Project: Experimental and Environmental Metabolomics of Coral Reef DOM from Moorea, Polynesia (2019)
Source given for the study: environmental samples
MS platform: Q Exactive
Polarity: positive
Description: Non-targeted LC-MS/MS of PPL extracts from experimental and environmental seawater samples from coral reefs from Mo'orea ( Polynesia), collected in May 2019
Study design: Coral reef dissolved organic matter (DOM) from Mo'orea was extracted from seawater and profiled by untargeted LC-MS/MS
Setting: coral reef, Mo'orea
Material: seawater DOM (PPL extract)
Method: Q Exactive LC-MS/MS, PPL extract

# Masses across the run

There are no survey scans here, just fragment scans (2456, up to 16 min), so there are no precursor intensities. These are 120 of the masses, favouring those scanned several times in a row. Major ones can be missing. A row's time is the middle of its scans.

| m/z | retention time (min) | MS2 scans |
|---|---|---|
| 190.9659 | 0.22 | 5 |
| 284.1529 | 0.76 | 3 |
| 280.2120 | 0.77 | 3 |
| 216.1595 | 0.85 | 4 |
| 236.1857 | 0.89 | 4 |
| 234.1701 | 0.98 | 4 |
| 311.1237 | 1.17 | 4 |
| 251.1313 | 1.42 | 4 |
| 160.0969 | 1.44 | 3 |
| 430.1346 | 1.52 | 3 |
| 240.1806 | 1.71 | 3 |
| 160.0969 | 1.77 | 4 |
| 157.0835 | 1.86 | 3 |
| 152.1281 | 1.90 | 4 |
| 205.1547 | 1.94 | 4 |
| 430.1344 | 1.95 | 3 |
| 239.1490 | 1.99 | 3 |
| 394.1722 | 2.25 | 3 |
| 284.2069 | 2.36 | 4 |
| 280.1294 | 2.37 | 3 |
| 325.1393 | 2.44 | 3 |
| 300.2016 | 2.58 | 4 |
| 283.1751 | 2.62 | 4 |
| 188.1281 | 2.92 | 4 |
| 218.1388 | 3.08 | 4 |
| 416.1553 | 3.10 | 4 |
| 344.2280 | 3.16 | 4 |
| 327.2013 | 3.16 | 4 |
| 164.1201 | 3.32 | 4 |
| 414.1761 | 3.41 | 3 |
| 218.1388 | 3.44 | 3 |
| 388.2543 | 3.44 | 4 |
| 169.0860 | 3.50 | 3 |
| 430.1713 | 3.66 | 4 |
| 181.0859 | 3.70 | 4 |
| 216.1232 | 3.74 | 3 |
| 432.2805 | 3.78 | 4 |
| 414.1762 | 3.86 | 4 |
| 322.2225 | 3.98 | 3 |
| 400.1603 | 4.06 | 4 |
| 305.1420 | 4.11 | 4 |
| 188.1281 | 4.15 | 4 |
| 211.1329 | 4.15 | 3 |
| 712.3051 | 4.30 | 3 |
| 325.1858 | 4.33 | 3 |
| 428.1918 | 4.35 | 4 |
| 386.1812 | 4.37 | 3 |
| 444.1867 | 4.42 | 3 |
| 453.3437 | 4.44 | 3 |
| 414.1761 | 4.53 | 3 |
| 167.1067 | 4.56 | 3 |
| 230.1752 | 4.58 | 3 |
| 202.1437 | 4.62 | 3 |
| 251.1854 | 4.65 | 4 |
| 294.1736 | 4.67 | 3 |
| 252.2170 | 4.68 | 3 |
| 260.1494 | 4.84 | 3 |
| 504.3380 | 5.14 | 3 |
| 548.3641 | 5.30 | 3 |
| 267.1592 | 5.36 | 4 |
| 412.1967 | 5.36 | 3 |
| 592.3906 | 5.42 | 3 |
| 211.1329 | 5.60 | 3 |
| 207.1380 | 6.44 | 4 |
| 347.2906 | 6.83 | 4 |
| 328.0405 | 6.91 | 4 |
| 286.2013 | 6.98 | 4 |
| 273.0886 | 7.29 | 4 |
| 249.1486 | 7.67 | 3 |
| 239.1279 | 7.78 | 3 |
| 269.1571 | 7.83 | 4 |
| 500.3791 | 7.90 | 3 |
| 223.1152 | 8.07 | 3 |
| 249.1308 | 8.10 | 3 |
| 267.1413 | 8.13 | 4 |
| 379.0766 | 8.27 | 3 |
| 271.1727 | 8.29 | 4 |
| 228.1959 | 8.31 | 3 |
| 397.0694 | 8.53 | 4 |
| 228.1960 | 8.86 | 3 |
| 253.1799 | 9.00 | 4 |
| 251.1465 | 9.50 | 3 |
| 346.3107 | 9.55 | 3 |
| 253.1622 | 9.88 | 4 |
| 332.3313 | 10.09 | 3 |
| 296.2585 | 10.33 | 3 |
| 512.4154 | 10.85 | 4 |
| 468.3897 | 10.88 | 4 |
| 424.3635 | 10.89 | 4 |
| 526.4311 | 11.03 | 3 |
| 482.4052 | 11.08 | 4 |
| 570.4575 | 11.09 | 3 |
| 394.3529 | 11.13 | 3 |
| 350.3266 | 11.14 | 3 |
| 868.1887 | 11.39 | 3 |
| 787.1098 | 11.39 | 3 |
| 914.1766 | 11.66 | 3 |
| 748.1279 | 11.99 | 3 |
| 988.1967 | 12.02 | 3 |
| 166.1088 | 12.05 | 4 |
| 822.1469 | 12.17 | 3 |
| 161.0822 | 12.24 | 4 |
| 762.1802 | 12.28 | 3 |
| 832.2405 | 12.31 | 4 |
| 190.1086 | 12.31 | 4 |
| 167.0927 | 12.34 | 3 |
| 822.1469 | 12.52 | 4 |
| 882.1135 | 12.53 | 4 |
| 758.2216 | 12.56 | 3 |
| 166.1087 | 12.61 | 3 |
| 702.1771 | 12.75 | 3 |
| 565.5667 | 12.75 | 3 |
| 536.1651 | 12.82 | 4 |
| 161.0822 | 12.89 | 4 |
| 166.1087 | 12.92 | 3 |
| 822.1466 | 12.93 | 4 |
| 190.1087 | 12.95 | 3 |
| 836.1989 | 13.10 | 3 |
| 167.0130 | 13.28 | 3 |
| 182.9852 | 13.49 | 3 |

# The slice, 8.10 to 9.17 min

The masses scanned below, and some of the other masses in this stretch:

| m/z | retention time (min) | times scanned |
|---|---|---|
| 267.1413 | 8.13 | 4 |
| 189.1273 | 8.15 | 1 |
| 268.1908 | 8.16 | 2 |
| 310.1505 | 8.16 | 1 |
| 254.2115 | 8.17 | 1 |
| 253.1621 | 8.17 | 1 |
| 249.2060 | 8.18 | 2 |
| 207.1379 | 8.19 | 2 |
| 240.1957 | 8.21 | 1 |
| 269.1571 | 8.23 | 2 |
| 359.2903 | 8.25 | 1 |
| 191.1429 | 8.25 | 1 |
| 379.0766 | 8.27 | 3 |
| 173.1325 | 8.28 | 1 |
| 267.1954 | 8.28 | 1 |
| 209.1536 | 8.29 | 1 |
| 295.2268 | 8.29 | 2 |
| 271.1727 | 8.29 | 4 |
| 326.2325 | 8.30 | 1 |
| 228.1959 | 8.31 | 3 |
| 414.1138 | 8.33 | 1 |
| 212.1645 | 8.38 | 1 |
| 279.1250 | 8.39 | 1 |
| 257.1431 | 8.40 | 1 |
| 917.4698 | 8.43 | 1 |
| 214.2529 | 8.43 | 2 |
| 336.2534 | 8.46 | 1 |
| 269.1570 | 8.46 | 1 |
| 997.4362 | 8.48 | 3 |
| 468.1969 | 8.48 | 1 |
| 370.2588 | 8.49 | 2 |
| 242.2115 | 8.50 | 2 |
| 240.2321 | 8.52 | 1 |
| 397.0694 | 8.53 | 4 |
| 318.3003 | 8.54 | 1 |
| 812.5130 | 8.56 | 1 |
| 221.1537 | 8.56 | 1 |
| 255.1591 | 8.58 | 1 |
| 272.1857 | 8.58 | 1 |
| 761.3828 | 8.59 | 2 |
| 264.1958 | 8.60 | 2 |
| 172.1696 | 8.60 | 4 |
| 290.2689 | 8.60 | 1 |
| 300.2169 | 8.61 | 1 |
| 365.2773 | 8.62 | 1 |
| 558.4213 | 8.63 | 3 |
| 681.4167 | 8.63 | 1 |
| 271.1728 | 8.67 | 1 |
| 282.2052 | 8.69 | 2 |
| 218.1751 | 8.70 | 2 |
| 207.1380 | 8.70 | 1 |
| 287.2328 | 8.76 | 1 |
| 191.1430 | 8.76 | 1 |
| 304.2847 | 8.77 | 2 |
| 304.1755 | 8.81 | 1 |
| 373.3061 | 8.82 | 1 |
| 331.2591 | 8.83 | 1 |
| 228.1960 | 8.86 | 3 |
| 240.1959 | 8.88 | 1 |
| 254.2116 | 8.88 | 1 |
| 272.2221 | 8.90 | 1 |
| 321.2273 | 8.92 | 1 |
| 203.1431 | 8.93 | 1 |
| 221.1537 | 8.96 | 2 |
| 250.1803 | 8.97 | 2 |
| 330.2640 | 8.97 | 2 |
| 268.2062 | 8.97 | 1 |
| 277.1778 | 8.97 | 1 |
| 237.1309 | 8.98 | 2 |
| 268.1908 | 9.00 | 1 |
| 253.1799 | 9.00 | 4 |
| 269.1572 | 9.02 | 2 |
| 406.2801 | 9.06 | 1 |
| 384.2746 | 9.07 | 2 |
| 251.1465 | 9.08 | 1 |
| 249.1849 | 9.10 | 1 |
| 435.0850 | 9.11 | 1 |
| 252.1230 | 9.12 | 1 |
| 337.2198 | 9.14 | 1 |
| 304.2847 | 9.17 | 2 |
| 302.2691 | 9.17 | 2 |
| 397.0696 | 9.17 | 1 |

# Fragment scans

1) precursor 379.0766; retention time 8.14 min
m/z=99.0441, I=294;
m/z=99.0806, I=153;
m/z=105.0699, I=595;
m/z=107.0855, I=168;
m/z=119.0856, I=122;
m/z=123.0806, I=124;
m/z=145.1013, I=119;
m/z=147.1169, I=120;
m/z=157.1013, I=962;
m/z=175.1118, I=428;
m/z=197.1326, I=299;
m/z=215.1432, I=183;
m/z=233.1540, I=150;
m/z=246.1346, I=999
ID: By mass alone: 157.1013 C12H13+, 147.1169 C11H15+, 145.1013 C11H13+, 123.0806 C8H11O+, 119.0856 C9H11+, 107.0855 C8H11+, 105.0699 C8H9+, 99.0806 C6H11O+, 99.0441 C5H7O2+. No confident formula. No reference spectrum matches.

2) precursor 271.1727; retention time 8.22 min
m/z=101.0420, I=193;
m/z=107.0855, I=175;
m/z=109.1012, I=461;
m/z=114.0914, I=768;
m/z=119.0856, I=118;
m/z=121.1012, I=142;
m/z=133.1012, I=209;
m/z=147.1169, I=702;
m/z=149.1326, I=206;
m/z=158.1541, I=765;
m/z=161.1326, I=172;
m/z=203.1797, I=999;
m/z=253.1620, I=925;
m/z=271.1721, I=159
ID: Ion C15H27O2S+, likely [M+H]+ of C15H26O2S; structure open.
Fragment ions: 101.0420 C5H9S+; 107.0855 C8H11+; 109.1012 C8H13+; 119.0856 C9H11+; 121.1012 C9H13+; 133.1012 C10H13+; 147.1169 C11H15+; 149.1326 C11H17+; 161.1326 C12H17+; 203.1797 C15H23+; 253.1620 C15H25OS+; 271.1721 precursor

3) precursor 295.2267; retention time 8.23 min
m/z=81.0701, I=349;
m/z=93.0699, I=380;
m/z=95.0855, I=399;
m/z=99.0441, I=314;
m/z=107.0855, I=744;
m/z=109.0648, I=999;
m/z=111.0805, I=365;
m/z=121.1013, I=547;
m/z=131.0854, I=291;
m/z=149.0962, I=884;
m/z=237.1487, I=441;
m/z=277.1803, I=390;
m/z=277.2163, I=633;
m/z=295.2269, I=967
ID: Composition C18H31O3+; not identified further.
Fragment ions: 81.0701 C6H9+; 93.0699 C7H9+; 95.0855 C7H11+; 99.0441 C5H7O2+; 107.0855 C8H11+; 109.0648 C7H9O+; 111.0805 C7H11O+; 121.1013 C9H13+; 131.0854 C10H11+; 149.0962 C10H13O+; 237.1487 C14H21O3+; 277.2163 C18H29O2+; 295.2269 precursor

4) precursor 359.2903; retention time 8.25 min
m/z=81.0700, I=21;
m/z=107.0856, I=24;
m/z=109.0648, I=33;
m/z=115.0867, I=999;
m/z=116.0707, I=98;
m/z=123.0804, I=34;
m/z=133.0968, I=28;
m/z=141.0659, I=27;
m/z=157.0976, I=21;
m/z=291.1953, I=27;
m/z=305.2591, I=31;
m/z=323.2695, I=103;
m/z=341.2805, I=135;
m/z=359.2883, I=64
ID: [M+H]+ of C19H38N2O4; probably 3-hydroxytetradecanoyl ornithine, CCCCCCCCCCCC(O)CC(=O)NC(CCCN)C(=O)O or a near isomer. Class: Carboxylic acids and derivatives.
Fragment ions: 115.0867 C5H11N2O+; 116.0707 C5H10NO2+; 323.2695 C19H35N2O2+; 341.2805 C19H37N2O3+; 359.2883 precursor

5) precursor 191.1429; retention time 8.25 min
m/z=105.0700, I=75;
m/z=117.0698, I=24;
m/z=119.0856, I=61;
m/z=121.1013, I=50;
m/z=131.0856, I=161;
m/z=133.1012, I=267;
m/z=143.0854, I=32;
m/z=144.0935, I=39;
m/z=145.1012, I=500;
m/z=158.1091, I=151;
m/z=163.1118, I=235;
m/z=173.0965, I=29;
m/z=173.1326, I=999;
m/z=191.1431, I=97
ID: Composition C13H19O+; not identified further.
Fragment ions: 105.0700 C8H9+; 119.0856 C9H11+; 121.1013 C9H13+; 131.0856 C10H11+; 133.1012 C10H13+; 145.1012 C11H13+; 158.1091 C12H14+•; 163.1118 C11H15O+; 173.1326 C13H17+; 191.1431 precursor

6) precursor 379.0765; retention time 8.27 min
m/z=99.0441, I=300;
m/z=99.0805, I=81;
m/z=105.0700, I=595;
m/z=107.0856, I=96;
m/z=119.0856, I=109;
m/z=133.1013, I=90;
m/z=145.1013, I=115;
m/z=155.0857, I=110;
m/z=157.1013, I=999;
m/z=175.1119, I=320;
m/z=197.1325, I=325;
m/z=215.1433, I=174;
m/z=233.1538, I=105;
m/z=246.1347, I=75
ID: By mass alone: 157.1013 C12H13+, 155.0857 C12H11+, 145.1013 C11H13+, 133.1013 C10H13+, 119.0856 C9H11+, 107.0856 C8H11+, 105.0700 C8H9+, 99.0805 C6H11O+, 99.0441 C5H7O2+. No confident formula. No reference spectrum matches.

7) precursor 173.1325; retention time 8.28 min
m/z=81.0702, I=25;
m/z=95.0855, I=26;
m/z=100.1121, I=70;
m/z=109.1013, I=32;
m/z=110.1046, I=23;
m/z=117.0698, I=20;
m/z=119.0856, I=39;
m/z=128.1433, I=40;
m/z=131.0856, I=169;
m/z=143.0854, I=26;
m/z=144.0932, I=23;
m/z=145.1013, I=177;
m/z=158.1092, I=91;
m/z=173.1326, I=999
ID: Composition C13H17+; not identified further.
Fragment ions: 81.0702 C6H9+; 95.0855 C7H11+; 109.1013 C8H13+; 117.0698 C9H9+; 119.0856 C9H11+; 131.0856 C10H11+; 143.0854 C11H11+; 144.0932 C11H12+•; 145.1013 C11H13+; 158.1092 C12H14+•; 173.1326 precursor

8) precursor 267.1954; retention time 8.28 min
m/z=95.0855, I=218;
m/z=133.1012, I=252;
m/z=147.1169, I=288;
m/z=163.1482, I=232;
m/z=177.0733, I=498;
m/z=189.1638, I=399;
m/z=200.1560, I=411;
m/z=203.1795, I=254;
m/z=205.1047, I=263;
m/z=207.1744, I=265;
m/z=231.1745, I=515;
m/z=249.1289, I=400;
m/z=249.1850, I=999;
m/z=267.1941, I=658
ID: Ion C16H27O3+, likely [M+H]+ of C16H26O3; structure open.
Fragment ions: 95.0855 C7H11+; 133.1012 C10H13+; 147.1169 C11H15+; 163.1482 C12H19+; 189.1638 C14H21+; 200.1560 C15H20+•; 203.1795 C15H23+; 207.1744 C14H23O+; 231.1745 C16H23O+; 249.1850 C16H25O2+; 267.1941 precursor

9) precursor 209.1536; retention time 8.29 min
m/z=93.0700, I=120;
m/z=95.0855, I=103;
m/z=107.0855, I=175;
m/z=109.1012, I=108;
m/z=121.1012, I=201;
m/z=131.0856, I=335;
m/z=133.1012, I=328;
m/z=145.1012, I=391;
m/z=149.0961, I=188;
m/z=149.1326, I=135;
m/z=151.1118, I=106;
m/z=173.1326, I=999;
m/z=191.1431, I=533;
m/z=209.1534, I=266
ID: Composition C13H21O2+; not identified further.
Fragment ions: 93.0700 C7H9+; 95.0855 C7H11+; 107.0855 C8H11+; 109.1012 C8H13+; 121.1012 C9H13+; 131.0856 C10H11+; 133.1012 C10H13+; 145.1012 C11H13+; 149.0961 C10H13O+; 149.1326 C11H17+; 151.1118 C10H15O+; 173.1326 C13H17+; 191.1431 C13H19O+; 209.1534 precursor

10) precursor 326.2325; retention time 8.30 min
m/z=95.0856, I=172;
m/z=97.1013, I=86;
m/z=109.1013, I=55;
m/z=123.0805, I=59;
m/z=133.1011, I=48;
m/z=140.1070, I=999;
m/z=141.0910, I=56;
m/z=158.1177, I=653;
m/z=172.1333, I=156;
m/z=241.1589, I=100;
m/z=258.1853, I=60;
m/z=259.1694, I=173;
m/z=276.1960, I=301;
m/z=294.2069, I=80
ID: Composition C18H32NO4+; not identified further.
Fragment ions: 95.0856 C7H11+; 97.1013 C7H13+; 109.1013 C8H13+; 123.0805 C8H11O+; 133.1011 C10H13+; 140.1070 C8H14NO+; 141.0910 C8H13O2+; 158.1177 C8H16NO2+; 172.1333 C9H18NO2+; 241.1589 C17H21O+; 258.1853 C17H24NO+; 259.1694 C17H23O2+; 276.1960 C17H26NO2+; 294.2069 C17H28NO3+

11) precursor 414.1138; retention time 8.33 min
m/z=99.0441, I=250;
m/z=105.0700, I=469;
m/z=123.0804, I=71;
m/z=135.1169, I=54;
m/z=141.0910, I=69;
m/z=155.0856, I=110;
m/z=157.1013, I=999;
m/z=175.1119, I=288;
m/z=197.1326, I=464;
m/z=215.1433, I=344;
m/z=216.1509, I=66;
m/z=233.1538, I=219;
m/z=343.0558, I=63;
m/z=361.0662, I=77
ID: By mass alone: 157.1013 C12H13+, 155.0856 C12H11+, 141.0910 C8H13O2+, 135.1169 C10H15+, 123.0804 C8H11O+, 105.0700 C8H9+, 99.0441 C5H7O2+. Formula candidates: C16H20N3O10+, score 0.25; C12H26NNaO11P+, score 0.08. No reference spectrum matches.

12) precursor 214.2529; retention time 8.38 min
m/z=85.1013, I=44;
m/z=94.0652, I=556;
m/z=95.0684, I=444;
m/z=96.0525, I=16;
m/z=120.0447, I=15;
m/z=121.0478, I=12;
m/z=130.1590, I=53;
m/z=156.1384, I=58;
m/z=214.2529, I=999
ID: Composition C14H32N+; not identified further.

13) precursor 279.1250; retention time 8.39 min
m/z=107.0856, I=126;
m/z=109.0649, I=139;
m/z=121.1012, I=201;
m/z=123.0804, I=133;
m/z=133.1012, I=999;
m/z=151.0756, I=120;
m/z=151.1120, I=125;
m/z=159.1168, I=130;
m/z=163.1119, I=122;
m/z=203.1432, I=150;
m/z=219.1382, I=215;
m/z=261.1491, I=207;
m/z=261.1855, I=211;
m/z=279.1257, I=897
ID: By mass alone: 163.1119 C11H15O+, 159.1168 C12H15+, 151.1120 C10H15O+, 133.1012 C10H13+, 123.0804 C8H11O+, 121.1012 C9H13+, 109.0649 C7H9O+, 107.0856 C8H11+. No confident formula. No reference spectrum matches.

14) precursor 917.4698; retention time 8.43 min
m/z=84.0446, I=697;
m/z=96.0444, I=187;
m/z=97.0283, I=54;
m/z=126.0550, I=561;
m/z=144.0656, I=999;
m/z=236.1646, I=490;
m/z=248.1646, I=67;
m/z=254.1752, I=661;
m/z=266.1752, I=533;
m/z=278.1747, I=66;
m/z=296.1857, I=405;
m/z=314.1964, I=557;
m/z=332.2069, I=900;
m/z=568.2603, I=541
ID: By mass alone: 144.0656 C6H10NO3+, 126.0550 C6H8NO2+, 97.0283 C5H5O2+, 96.0444 C5H6NO+, 84.0446 C4H6NO+. No confident formula. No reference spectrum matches.

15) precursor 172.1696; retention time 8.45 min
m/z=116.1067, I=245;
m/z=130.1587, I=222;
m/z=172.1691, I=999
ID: Ion C10H22NO+, likely [M+H]+ of C10H21NO; structure open. Class: Carboxylic acids and derivatives.
Fragment ions: 116.1067 C6H14NO+; 130.1587 C8H20N+; 172.1691 precursor
Candidates for C10H21NO [M+H]+, with the chance of each: N,N-Dibutylacetamide, CCCCN(CCCC)C(C)=O, p=0.39; other, p=0.61

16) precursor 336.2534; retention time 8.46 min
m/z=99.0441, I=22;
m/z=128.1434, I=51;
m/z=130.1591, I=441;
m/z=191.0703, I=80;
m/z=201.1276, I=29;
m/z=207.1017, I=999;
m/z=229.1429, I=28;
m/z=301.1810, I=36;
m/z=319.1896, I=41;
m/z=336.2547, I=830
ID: Best ion formula, uncertain: C20H34NO3+.
Fragment ions: 128.1434 C8H18N+; 130.1591 C8H20N+; 207.1017 C12H15O3+; 336.2547 precursor

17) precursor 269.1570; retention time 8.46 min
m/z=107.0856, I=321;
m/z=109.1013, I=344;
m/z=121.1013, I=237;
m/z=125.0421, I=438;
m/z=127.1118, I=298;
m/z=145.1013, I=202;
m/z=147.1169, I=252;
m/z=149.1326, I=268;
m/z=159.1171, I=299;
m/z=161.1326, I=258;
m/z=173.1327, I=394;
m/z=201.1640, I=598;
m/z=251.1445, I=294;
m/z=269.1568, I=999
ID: Ion C15H25O2S+, likely [M+H]+ of C15H24O2S; structure open.
Fragment ions: 107.0856 C8H11+; 109.1013 C8H13+; 121.1013 C9H13+; 125.0421 C7H9S+; 127.1118 C8H15O+; 145.1013 C11H13+; 147.1169 C11H15+; 149.1326 C11H17+; 159.1171 C12H15+; 161.1326 C12H17+; 173.1327 C13H17+; 201.1640 C15H21+; 269.1568 precursor

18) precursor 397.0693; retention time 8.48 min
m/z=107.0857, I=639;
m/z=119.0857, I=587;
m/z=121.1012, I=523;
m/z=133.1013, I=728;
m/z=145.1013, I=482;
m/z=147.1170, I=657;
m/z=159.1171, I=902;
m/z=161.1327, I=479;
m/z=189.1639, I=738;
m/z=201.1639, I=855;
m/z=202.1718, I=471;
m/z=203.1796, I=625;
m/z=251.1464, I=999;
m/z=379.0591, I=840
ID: Losses from the precursor: H2O to 379.0591. By mass alone: 161.1327 C12H17+, 159.1171 C12H15+, 147.1170 C11H15+, 145.1013 C11H13+, 133.1013 C10H13+, 121.1012 C9H13+, 119.0857 C9H11+, 107.0857 C8H11+. No confident formula. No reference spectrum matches.

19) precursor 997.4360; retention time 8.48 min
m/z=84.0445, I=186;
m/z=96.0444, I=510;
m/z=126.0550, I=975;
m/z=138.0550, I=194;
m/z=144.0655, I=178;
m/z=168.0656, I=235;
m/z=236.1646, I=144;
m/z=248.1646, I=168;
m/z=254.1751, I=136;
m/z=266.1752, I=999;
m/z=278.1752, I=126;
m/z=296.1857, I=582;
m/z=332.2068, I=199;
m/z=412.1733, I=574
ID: By mass alone: 168.0656 C8H10NO3+, 144.0655 C6H10NO3+, 138.0550 C7H8NO2+, 126.0550 C6H8NO2+, 96.0444 C5H6NO+, 84.0445 C4H6NO+. No confident formula. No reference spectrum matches.

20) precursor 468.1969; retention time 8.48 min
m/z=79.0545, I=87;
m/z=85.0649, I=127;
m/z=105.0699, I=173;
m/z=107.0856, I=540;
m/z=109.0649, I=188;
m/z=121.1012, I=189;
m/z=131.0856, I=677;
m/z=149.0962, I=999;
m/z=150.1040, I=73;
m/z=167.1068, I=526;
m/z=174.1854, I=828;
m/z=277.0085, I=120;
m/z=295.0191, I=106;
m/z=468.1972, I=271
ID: By mass alone: 174.1854 C10H24NO+, 149.0962 C10H13O+, 131.0856 C10H11+, 121.1012 C9H13+, 109.0649 C7H9O+, 107.0856 C8H11+, 105.0699 C8H9+, 85.0649 C5H9O+, 79.0545 C6H7+. Formula candidates: C23H35NO5PS+, score 0.10. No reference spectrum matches.

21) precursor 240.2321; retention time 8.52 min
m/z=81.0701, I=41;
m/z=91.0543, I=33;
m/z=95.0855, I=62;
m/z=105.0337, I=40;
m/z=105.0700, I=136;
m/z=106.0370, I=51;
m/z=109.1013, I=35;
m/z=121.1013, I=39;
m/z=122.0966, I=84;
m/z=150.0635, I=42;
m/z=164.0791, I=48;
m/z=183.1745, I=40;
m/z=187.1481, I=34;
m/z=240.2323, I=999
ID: Best ion formula, uncertain: C15H30NO+.
Fragment ions: 81.0701 C6H9+; 91.0543 C7H7+; 95.0855 C7H11+; 105.0700 C8H9+; 109.1013 C8H13+; 121.1013 C9H13+; 122.0966 C8H12N+; 183.1745 C12H23O+; 240.2323 precursor

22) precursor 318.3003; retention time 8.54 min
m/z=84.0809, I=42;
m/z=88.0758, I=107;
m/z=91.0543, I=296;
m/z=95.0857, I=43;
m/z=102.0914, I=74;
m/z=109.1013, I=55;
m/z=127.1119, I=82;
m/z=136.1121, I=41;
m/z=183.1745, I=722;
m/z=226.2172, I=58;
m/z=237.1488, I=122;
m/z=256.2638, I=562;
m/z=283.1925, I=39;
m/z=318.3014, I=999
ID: Composition C18H40NO3+; not identified further.
Fragment ions: 91.0543 C7H7+; 95.0857 C7H11+; 109.1013 C8H13+; 127.1119 C8H15O+; 256.2638 C16H34NO+; 318.3014 precursor

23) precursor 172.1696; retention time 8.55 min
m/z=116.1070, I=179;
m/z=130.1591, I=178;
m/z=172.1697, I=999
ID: Ion C10H22NO+, likely [M+H]+ of C10H21NO; structure open. Class: Carboxylic acids and derivatives.
Fragment ions: 116.1070 C6H14NO+; 130.1591 C8H20N+; 172.1697 precursor
Candidates for C10H21NO [M+H]+, with the chance of each: N,N-Dibutylacetamide, CCCCN(CCCC)C(C)=O, p=0.39; other, p=0.61

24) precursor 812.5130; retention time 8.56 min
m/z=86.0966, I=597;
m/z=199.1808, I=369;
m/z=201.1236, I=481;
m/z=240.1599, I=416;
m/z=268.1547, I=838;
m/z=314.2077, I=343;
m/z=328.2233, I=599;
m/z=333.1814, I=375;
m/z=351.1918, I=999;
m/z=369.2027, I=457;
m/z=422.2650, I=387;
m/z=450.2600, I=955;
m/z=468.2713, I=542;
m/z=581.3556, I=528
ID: By mass alone: 86.0966 C5H12N+. No confident formula. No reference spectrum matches.

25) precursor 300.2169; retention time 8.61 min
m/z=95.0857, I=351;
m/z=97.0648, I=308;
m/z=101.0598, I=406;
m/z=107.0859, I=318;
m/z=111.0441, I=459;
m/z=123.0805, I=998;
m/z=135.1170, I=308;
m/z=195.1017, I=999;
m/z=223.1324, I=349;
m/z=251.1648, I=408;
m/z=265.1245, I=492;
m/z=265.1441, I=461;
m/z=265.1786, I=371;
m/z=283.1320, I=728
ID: Best ion formula, uncertain: C16H30NO4+.
Fragment ions: 95.0857 C7H11+; 97.0648 C6H9O+; 101.0598 C5H9O2+; 107.0859 C8H11+; 111.0441 C6H7O2+; 123.0805 C8H11O+; 135.1170 C10H15+; 223.1324 C13H19O3+; 251.1648 C15H23O3+

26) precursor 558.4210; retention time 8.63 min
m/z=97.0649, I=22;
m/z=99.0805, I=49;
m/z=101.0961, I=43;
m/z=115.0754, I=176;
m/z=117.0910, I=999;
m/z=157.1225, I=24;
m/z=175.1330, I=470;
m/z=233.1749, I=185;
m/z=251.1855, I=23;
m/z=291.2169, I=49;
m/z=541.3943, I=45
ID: Tentatively PPG (9), CC(O)COC(C)COC(C)COC(C)COC(C)COC(C)COC(C)COC(C)COC(C)CO (C27H56O10, [M+NH4]+). Class: Organooxygen compounds.
Fragment ions: 99.0805 C6H11O+; 101.0961 C6H13O+; 115.0754 C6H11O2+; 117.0910 C6H13O2+; 175.1330 C9H19O3+; 233.1749 C12H25O4+; 291.2169 C15H31O5+; 541.3943 C27H57O10+
Candidates for C27H56O10 [M+NH4]+, with the chance of each: PPG (9), CC(O)COC(C)COC(C)COC(C)COC(C)COC(C)COC(C)COC(C)COC(C)CO, p=0.67; other, p=0.33

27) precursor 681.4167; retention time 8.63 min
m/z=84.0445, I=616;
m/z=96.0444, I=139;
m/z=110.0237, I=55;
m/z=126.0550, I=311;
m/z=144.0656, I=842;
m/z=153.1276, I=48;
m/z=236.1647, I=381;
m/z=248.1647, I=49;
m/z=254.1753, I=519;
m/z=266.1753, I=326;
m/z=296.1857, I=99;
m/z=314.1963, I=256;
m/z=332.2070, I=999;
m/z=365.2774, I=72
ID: By mass alone: 144.0656 C6H10NO3+, 126.0550 C6H8NO2+, 110.0237 C5H4NO2+, 96.0444 C5H6NO+, 84.0445 C4H6NO+. Formula candidates: C32H61N2O13+, score 0.20. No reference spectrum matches.

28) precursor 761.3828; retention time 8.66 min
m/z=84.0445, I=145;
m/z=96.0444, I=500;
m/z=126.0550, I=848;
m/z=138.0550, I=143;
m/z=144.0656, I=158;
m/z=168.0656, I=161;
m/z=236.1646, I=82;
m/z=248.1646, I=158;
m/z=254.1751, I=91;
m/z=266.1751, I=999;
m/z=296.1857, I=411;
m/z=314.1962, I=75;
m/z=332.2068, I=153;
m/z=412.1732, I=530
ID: By mass alone: 168.0656 C8H10NO3+, 144.0656 C6H10NO3+, 138.0550 C7H8NO2+, 126.0550 C6H8NO2+, 96.0444 C5H6NO+, 84.0445 C4H6NO+. No confident formula. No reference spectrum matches.

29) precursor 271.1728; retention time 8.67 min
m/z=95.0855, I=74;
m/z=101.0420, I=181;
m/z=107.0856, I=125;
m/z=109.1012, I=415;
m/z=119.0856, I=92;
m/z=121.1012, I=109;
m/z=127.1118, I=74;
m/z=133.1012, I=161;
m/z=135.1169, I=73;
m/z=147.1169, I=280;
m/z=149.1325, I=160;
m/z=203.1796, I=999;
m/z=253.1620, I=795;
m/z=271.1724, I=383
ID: Best ion formula, uncertain: C15H27O2S+. A better scan would help confirm this.
Fragment ions: 95.0855 C7H11+; 101.0420 C5H9S+; 107.0856 C8H11+; 109.1012 C8H13+; 119.0856 C9H11+; 121.1012 C9H13+; 127.1118 C8H15O+; 133.1012 C10H13+; 135.1169 C10H15+; 147.1169 C11H15+; 149.1325 C11H17+; 203.1796 C15H23+; 253.1620 C15H25OS+; 271.1724 precursor

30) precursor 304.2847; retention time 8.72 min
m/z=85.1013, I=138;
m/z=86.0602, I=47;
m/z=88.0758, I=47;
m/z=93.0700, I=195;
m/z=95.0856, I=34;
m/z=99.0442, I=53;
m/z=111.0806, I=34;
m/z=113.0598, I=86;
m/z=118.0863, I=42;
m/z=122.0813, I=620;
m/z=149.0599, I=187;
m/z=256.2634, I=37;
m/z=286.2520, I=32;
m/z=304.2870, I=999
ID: Formula candidates: C17H38NO3+, score 0.79. Under C17H38NO3+: assigned product ions: 256.2634 C16H34NO+, 122.0813 C4H12NO3+, 118.0863 C5H12NO2+, 113.0598 C6H9O2+, 111.0806 C7H11O+, 99.0442 C5H7O2+, 95.0856 C7H11+, 93.0700 C7H9+, 88.0758 C4H10NO+, 86.0602 C4H8NO+, 85.1013 C6H13+. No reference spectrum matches.

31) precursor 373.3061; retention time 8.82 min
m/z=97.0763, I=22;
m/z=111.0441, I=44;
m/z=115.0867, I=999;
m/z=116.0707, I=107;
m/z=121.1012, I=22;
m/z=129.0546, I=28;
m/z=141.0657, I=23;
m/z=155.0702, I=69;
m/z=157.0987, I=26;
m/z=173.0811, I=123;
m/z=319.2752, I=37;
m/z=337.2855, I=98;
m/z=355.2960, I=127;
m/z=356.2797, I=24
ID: Level 3: related to the [M+H]+ ion of (3-hydroxypentadecanoyl)lysine, CCCCCCCCCCCCC(O)CC(=O)NC(CCCCN)C(=O)O, with -CH2 (-14.0157 Da). So [M+H]+ of C20H40N2O4. The formula is firmer than the structure.
Fragment ions: 115.0867 C5H11N2O+; 116.0707 C5H10NO2+; 121.1012 C9H13+; 129.0546 C6H9O3+; 141.0657 C6H9N2O2+; 319.2752 C20H35N2O+; 337.2855 C20H37N2O2+; 355.2960 C20H39N2O3+

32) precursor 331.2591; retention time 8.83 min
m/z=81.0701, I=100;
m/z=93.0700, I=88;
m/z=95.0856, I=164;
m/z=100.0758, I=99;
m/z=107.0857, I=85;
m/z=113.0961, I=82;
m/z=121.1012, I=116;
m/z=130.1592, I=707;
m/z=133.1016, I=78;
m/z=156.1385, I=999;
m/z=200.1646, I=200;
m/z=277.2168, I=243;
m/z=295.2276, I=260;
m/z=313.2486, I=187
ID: Ion C17H35N2O4+, likely [M+H]+ of C17H34N2O4; structure open.
Fragment ions: 81.0701 C6H9+; 93.0700 C7H9+; 95.0856 C7H11+; 100.0758 C5H10NO+; 107.0857 C8H11+; 113.0961 C7H13O+; 121.1012 C9H13+; 130.1592 C8H20N+; 133.1016 C10H13+; 156.1385 C9H18NO+; 200.1646 C11H22NO2+; 313.2486 C17H33N2O3+

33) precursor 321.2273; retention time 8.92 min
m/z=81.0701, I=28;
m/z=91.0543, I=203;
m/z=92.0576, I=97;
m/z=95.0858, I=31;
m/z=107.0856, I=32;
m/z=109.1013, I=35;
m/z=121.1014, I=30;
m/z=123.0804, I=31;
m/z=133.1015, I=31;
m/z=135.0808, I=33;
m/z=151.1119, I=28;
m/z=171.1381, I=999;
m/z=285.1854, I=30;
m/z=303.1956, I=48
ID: Ion C16H33O6+, likely [M+H]+ of C16H32O6; structure open.
Fragment ions: 91.0543 C7H7+; 171.1381 C10H19O2+
Candidates for C16H32O6 [M+H]+, with the chance of each: 2-[2-[2-(2-hydroxyethoxy)ethoxy]ethoxy]ethyl octanoate, CCCCCCCC(=O)OCCOCCOCCOCCO, p=0.24; other, p=0.76

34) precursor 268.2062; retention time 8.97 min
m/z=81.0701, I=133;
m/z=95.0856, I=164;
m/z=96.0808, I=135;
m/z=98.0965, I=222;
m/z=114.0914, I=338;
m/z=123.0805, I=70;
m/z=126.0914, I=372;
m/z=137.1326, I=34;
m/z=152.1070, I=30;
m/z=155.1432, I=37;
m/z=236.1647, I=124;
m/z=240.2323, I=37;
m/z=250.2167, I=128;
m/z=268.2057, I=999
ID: By mass alone: 137.1326 C10H17+, 98.0965 C6H12N+, 96.0808 C6H10N+, 95.0856 C7H11+, 81.0701 C6H9+. No confident formula. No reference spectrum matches.

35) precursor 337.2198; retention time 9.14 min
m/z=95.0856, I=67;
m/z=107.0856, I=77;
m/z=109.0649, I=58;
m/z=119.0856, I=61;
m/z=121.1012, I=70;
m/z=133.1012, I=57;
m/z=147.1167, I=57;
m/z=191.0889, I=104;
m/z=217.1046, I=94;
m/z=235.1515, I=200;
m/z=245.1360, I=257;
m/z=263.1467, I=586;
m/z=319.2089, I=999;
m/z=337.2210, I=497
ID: Precursor ion composition C20H33O2S+; no structure assigned.
Fragment ions: 95.0856 C7H11+; 107.0856 C8H11+; 109.0649 C7H9O+; 119.0856 C9H11+; 121.1012 C9H13+; 133.1012 C10H13+; 147.1167 C11H15+; 191.0889 C12H15S+; 235.1515 C15H23S+; 263.1467 C16H23OS+; 319.2089 C20H31OS+; 337.2210 precursor

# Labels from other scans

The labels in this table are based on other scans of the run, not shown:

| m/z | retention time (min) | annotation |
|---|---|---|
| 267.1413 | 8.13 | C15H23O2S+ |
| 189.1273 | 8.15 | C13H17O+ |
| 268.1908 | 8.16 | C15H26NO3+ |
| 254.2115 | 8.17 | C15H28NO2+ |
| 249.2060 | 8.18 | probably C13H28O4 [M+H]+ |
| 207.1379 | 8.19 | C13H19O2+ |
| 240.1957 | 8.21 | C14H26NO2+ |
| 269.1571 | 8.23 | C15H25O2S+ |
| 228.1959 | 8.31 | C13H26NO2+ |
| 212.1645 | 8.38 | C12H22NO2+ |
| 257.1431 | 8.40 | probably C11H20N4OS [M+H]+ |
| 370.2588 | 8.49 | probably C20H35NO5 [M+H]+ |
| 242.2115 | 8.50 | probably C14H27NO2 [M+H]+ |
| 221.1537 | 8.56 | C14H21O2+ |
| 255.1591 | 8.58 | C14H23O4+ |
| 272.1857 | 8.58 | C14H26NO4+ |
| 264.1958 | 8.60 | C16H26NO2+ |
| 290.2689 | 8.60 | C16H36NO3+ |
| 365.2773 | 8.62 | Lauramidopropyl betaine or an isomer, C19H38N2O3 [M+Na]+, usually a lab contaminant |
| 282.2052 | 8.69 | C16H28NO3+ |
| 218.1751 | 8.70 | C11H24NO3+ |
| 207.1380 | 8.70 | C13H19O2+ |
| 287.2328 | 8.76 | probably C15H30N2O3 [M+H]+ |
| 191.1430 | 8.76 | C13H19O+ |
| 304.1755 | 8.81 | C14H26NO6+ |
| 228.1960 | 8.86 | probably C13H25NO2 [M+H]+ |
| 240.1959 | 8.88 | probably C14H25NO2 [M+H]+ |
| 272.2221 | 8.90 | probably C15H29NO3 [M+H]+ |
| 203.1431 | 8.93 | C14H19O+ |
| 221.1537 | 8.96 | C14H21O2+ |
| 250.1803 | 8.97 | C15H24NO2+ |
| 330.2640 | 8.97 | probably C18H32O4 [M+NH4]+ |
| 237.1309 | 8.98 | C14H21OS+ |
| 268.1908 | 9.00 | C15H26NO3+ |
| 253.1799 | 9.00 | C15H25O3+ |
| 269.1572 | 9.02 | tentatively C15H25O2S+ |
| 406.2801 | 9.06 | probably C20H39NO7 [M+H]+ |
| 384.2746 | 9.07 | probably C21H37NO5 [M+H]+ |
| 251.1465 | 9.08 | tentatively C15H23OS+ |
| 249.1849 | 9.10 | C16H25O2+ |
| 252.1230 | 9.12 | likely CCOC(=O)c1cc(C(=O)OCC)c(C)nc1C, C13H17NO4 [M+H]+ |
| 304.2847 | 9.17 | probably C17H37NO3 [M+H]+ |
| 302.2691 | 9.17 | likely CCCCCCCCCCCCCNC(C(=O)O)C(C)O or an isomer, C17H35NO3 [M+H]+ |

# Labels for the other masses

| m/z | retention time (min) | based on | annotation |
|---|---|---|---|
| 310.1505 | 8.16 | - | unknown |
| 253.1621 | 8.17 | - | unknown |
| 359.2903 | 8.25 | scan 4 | likely 3-hydroxytetradecanoyl ornithine or an isomer, C19H38N2O4 [M+H]+ |
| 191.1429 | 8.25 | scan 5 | C13H19O+ |
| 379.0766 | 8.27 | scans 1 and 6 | unknown |
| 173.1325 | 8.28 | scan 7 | C13H17+ |
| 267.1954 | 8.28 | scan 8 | probably C16H26O3 [M+H]+ |
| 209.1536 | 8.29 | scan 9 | C13H21O2+ |
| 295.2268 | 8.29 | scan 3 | C18H31O3+ |
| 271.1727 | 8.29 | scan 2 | probably C15H26O2S [M+H]+ |
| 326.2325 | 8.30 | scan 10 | C18H32NO4+ |
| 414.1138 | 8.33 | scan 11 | unknown |
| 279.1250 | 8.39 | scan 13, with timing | probably [M+Na]+ of the molecule that gives 257.1431 (C11H20N4OS) |
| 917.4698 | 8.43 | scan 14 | unknown |
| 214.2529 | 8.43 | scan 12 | probably C14H32N+ |
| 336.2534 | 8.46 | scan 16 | tentatively C20H34NO3+ |
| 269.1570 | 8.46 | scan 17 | probably C15H24O2S [M+H]+ |
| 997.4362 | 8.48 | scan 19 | unknown |
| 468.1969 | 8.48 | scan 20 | unknown |
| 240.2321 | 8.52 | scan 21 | tentatively C15H30NO+ |
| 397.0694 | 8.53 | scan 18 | unknown |
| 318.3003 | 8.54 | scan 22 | C18H40NO3+ |
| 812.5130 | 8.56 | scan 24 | unknown |
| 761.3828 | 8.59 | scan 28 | unknown |
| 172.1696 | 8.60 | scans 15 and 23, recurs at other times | probably C10H21NO [M+H]+ (perhaps background, or a peak's tail) |
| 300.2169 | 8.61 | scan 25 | tentatively C16H30NO4+ |
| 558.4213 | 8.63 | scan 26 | tentatively PPG (9), C27H56O10 [M+NH4]+, usually a lab contaminant |
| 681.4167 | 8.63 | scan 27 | unknown |
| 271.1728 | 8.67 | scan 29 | tentatively C15H27O2S+ |
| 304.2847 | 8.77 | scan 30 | unknown |
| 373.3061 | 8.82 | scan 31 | probably C20H40N2O4 [M+H]+ |
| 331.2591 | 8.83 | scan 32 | probably C17H34N2O4 [M+H]+ |
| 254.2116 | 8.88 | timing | probably [M+H-H2O]+ of the molecule that gives 272.2221 (C15H29NO3) |
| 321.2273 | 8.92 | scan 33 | probably C16H32O6 [M+H]+ |
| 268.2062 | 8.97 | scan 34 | unknown |
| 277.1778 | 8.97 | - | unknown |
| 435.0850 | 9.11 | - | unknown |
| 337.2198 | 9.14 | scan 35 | C20H33O2S+ |
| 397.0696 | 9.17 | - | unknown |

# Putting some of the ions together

- At 8.40 min, 2 masses probably come from one molecule, C11H20N4OS: 257.1431 [M+H]+ and 279.1250 [M+Na]+.
- At 8.90 min, 2 masses probably come from one molecule, C15H29NO3: 272.2221 [M+H]+ and 254.2116 [M+H-H2O]+.